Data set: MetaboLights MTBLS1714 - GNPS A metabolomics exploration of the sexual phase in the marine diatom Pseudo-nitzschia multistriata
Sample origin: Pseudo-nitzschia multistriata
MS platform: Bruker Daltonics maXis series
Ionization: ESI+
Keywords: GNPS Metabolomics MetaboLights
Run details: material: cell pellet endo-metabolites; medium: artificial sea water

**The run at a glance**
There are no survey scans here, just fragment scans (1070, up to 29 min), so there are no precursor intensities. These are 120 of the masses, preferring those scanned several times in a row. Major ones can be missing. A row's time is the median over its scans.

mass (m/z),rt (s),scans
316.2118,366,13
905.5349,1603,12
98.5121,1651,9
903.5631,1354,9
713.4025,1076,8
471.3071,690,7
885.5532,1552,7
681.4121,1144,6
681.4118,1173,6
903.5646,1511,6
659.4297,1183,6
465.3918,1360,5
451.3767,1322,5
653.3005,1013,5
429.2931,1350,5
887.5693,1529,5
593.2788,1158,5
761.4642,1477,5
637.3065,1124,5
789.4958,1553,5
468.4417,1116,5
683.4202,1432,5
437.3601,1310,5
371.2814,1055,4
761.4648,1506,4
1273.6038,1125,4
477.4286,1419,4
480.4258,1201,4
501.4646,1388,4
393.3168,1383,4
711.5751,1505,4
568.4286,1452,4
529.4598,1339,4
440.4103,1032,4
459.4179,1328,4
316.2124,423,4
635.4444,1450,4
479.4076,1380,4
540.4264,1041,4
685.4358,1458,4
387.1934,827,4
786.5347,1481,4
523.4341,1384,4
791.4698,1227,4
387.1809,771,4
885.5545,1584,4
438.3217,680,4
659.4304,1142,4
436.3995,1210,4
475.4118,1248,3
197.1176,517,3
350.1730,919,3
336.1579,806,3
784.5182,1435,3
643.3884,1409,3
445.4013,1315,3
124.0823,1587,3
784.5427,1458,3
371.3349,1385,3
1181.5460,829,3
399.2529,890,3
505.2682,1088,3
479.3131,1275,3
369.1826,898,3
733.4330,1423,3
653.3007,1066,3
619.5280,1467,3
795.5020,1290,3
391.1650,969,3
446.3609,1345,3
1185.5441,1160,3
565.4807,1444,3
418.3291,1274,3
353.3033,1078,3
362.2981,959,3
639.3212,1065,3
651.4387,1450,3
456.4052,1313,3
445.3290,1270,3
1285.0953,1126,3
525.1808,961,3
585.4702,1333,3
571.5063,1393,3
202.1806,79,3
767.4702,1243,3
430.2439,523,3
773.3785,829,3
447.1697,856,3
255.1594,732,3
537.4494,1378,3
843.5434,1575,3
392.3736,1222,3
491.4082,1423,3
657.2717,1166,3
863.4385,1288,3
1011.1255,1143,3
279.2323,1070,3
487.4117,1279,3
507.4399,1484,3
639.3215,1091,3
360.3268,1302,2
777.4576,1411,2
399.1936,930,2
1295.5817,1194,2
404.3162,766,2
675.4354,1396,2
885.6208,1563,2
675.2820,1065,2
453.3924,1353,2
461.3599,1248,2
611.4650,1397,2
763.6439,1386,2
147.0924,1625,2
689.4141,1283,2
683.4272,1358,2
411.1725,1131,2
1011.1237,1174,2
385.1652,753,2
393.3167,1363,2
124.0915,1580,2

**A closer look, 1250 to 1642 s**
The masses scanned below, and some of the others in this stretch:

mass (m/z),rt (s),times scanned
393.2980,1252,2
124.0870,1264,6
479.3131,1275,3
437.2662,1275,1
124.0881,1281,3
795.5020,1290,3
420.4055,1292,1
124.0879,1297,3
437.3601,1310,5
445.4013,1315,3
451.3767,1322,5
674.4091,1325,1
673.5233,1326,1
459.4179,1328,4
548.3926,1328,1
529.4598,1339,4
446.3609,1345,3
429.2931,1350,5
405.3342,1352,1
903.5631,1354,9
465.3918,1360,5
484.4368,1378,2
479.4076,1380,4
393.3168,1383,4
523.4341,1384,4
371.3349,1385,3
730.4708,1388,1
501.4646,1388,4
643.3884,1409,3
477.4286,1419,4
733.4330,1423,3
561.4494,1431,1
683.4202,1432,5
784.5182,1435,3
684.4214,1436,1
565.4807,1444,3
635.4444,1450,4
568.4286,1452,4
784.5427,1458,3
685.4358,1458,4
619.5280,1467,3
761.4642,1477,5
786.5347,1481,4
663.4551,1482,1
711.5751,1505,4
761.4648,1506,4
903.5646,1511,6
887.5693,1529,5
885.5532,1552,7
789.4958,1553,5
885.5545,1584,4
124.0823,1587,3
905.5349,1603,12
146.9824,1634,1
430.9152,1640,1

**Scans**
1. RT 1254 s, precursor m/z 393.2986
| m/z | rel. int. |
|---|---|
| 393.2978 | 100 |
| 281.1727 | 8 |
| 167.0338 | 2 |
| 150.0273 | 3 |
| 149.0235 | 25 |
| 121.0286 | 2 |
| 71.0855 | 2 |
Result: Assigned product ions: 281.1727 C14H26NaO4+, 71.0855 C5H11+. Composition C22H42NaO4+; not identified further.

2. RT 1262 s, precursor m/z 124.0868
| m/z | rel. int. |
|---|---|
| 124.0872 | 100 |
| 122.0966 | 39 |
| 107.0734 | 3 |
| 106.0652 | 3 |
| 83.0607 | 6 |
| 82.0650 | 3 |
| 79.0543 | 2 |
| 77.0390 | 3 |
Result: Fragments: 83.0607 C4H7N2+, 82.0650 C5H8N+. Ion formula probably C6H10N3+.

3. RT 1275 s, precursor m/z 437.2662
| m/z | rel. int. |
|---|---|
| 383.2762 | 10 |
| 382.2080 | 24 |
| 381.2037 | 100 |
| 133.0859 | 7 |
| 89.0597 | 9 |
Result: Losses from the precursor: C4H8 to 381.2037. By mass alone: 89.0597 C4H9O2+.

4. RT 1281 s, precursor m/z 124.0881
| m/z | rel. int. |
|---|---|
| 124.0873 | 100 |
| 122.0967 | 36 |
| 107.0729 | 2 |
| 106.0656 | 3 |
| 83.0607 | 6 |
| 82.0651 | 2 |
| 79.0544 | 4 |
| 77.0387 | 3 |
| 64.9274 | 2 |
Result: Fragments: 83.0607 C4H7N2+, 82.0651 C5H8N+. Ion formula probably C6H10N3+.

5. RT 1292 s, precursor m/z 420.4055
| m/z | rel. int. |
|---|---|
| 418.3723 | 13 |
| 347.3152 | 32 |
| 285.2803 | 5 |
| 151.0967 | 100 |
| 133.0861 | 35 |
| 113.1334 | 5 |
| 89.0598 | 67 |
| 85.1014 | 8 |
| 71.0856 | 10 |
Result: Tentatively 2-[2-(2-octadecoxyethoxy)ethoxy]ethanol, CCCCCCCCCCCCCCCCCCOCCOCCOCCO or a related isomer (C24H50O4, [M+NH4]+). Likely class: Organooxygen compounds.

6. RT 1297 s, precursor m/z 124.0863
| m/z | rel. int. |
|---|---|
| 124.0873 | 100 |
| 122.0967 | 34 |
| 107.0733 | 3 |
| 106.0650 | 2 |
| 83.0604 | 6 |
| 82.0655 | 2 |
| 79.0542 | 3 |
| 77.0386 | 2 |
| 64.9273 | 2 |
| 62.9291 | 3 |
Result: Composition C6H10N3+; not identified further. This scan alone may not settle the call.

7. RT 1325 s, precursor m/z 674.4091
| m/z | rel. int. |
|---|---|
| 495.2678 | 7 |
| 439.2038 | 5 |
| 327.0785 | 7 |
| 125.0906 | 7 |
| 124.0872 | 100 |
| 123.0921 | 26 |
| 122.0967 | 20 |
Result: By mass alone: 123.0921 C7H11N2+, 122.0967 C8H12N+.

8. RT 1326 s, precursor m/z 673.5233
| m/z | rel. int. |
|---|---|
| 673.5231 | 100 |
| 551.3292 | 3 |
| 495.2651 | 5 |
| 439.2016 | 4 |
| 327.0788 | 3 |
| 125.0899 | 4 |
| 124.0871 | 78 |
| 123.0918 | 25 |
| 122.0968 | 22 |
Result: By mass alone: 123.0918 C7H11N2+, 122.0968 C8H12N+.

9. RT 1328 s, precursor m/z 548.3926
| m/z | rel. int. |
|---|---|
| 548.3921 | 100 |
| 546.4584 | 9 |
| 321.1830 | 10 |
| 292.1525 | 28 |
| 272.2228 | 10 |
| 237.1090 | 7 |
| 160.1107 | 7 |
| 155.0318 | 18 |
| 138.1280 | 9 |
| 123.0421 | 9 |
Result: By mass alone: 138.1280 C9H16N+.

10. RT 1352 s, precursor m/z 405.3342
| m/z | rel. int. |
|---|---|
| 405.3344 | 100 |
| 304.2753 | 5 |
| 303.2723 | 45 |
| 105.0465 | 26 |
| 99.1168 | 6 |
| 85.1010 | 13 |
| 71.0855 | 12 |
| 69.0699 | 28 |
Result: By mass alone: 99.1168 C7H15+, 85.1010 C6H13+, 71.0855 C5H11+, 69.0699 C5H9+.

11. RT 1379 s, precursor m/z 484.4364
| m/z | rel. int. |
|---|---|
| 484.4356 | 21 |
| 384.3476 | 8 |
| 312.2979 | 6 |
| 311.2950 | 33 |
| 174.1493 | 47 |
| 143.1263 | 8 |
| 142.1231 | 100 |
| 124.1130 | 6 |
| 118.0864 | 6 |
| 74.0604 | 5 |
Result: Ion formula probably C29H58NO4+. Likely class: Fatty Acyls.

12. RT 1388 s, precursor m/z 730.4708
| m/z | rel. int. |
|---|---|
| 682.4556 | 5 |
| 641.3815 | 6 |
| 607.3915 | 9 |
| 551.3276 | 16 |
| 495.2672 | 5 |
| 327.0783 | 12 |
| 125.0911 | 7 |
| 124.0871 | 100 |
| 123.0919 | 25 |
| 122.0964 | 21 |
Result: By mass alone: 123.0919 C7H11N2+, 122.0964 C8H12N+.

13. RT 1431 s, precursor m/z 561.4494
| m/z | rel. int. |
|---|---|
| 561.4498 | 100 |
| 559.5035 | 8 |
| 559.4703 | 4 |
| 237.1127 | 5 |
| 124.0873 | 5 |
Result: Ion formula probably C33H62NaO5+. This scan alone may not settle the call.

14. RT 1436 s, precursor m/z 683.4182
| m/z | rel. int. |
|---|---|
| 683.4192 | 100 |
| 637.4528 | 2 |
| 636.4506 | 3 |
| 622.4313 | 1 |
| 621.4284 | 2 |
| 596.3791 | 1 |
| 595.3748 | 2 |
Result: Ranked ion formulas (unconfirmed): C42H61NaO4P+ 0.09.

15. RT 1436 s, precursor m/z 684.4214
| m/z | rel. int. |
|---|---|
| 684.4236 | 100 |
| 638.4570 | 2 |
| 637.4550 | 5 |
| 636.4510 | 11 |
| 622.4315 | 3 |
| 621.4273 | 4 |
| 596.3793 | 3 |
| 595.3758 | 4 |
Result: Ranked ion formulas (unconfirmed): C36H63NO9P+ 0.09.

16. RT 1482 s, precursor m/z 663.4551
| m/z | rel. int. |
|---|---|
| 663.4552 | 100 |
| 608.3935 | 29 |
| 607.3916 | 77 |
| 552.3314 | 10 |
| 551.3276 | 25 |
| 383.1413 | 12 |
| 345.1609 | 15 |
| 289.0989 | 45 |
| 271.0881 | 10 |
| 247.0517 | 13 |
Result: Peaks explained: 607.3916 C38H56O4P+, 289.0989 C16H18O3P+. Tentatively Tris(2,4-di-tert-butylphenyl)phosphate, CC(C)(C)c1ccc(OP(=O)(Oc2ccc(C(C)(C)C)cc2C(C)(C)C)Oc2ccc(C(C)(C)C)cc2C(C)(C)C)c(C(C)(C)C)c1 or a related isomer (C42H63O4P, [M+H]+). Likely class: Organic phosphoric acids and derivatives.
Candidates for C42H63O4P [M+H]+, with the chance of each:
- Tris(2,4-di-tert-butylphenyl)phosphate, CC(C)(C)c1ccc(OP(=O)(Oc2ccc(C(C)(C)C)cc2C(C)(C)C)Oc2ccc(C(C)(C)C)cc2C(C)(C)C)c(C(C)(C)C)c1 (0.26)
- tris(2,4-dibutylphenyl) phosphate, CCCCc1ccc(OP(=O)(Oc2ccc(CCCC)cc2CCCC)Oc2ccc(CCCC)cc2CCCC)c(CCCC)c1 (0.14)
- tris(2,3-dibutylphenyl) phosphate, CCCCc1cccc(OP(=O)(Oc2cccc(CCCC)c2CCCC)Oc2cccc(CCCC)c2CCCC)c1CCCC (0.04)
- tris(2,3-ditert-butylphenyl) phosphate, CC(C)(C)c1cccc(OP(=O)(Oc2cccc(C(C)(C)C)c2C(C)(C)C)Oc2cccc(C(C)(C)C)c2C(C)(C)C)c1C(C)(C)C (0.03)
- tris(3,4-ditert-butylphenyl) phosphate, CC(C)(C)c1ccc(OP(=O)(Oc2ccc(C(C)(C)C)c(C(C)(C)C)c2)Oc2ccc(C(C)(C)C)c(C(C)(C)C)c2)cc1C(C)(C)C (0.03)
- something else (0.50)

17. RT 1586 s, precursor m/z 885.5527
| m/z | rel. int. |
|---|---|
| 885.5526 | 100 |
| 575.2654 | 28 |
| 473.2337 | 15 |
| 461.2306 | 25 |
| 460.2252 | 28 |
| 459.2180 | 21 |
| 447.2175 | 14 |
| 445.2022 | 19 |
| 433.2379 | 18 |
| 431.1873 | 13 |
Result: Fragment formulas: 575.2654 C35H35N4O4+, 461.2306 C29H33O5+. Ion formula probably C55H73N4O6+.
Candidates for C55H72N4O6 [M+H]+, with the chance of each:
- C=CC1=C(C)C2=NC1=CC1=NC(=C(CC)C1=CO)C=C1N=C3C(=C1C)C(=O)C(C(=O)OC)C3=C1NC(=C2)C(C)C1CCC(=O)OCC=C(C)CCCC(C)CCCC(C)CCCC(C)C (0.07)
- C=Cc1c(C)c2cc3nc(c4c5[nH]c(cc6nc(cc1[nH]2)C(C)=C6CC)c(C)c5C(=O)C4C(=O)OC)C(CCC(=O)OCC=C(C)CCCC(C)CCC(=O)C(C)CCCC(C)C)C3C (in silico) (0.03)
- something else (0.90)

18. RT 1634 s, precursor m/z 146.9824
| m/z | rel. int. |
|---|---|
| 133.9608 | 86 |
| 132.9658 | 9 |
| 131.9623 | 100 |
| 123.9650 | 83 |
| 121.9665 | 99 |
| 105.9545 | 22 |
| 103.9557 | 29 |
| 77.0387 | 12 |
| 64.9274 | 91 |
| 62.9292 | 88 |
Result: Reads as inorganic or metal-containing ion.

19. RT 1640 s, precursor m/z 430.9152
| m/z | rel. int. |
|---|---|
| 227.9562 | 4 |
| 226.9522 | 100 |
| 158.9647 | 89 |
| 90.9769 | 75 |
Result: Reads as salt cluster ion.

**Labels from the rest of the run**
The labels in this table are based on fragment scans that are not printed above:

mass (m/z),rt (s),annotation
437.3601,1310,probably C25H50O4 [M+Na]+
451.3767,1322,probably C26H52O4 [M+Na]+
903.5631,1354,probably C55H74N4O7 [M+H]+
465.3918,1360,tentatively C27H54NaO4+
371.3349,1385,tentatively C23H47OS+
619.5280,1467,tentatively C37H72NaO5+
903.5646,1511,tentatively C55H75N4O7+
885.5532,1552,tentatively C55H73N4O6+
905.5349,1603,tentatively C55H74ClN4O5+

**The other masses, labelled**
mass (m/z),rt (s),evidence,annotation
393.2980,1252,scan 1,probably C22H42NaO4+
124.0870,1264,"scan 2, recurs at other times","tentatively C6H10N3+ (perhaps background, or a peak's tail)"
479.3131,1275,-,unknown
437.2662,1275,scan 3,unknown
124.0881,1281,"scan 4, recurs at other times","tentatively C6H10N3+ (perhaps background, or a peak's tail)"
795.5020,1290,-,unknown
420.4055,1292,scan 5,"tentatively 2-[2-(2-octadecoxyethoxy)ethoxy]ethanol or an isomer, C24H50O4 [M+NH4]+, usually a lab contaminant"
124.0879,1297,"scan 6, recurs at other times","probably C6H10N3+ (perhaps background, or a peak's tail)"
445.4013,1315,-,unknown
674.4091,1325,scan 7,unknown
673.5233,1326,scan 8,unknown
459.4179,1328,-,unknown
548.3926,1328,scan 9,unknown
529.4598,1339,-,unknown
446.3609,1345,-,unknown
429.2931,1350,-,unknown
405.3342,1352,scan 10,unknown
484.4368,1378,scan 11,tentatively C29H58NO4+
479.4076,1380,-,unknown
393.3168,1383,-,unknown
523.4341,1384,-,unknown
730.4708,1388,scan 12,unknown
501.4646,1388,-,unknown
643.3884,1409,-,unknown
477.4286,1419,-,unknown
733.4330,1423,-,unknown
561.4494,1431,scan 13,tentatively C33H62NaO5+
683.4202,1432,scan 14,unknown
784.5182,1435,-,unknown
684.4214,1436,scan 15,unknown
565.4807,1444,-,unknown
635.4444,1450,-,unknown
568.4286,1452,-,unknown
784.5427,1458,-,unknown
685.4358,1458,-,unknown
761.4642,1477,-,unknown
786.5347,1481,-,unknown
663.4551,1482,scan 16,"tentatively Tris(2,4-di-tert-butylphenyl)phosphate or an isomer, C42H63O4P [M+H]+, usually a lab contaminant"
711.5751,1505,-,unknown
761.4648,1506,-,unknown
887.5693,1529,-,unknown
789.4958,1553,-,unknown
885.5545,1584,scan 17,tentatively C55H73N4O6+
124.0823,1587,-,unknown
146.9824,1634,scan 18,probably an inorganic or metal-containing ion
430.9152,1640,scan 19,probably a salt cluster ion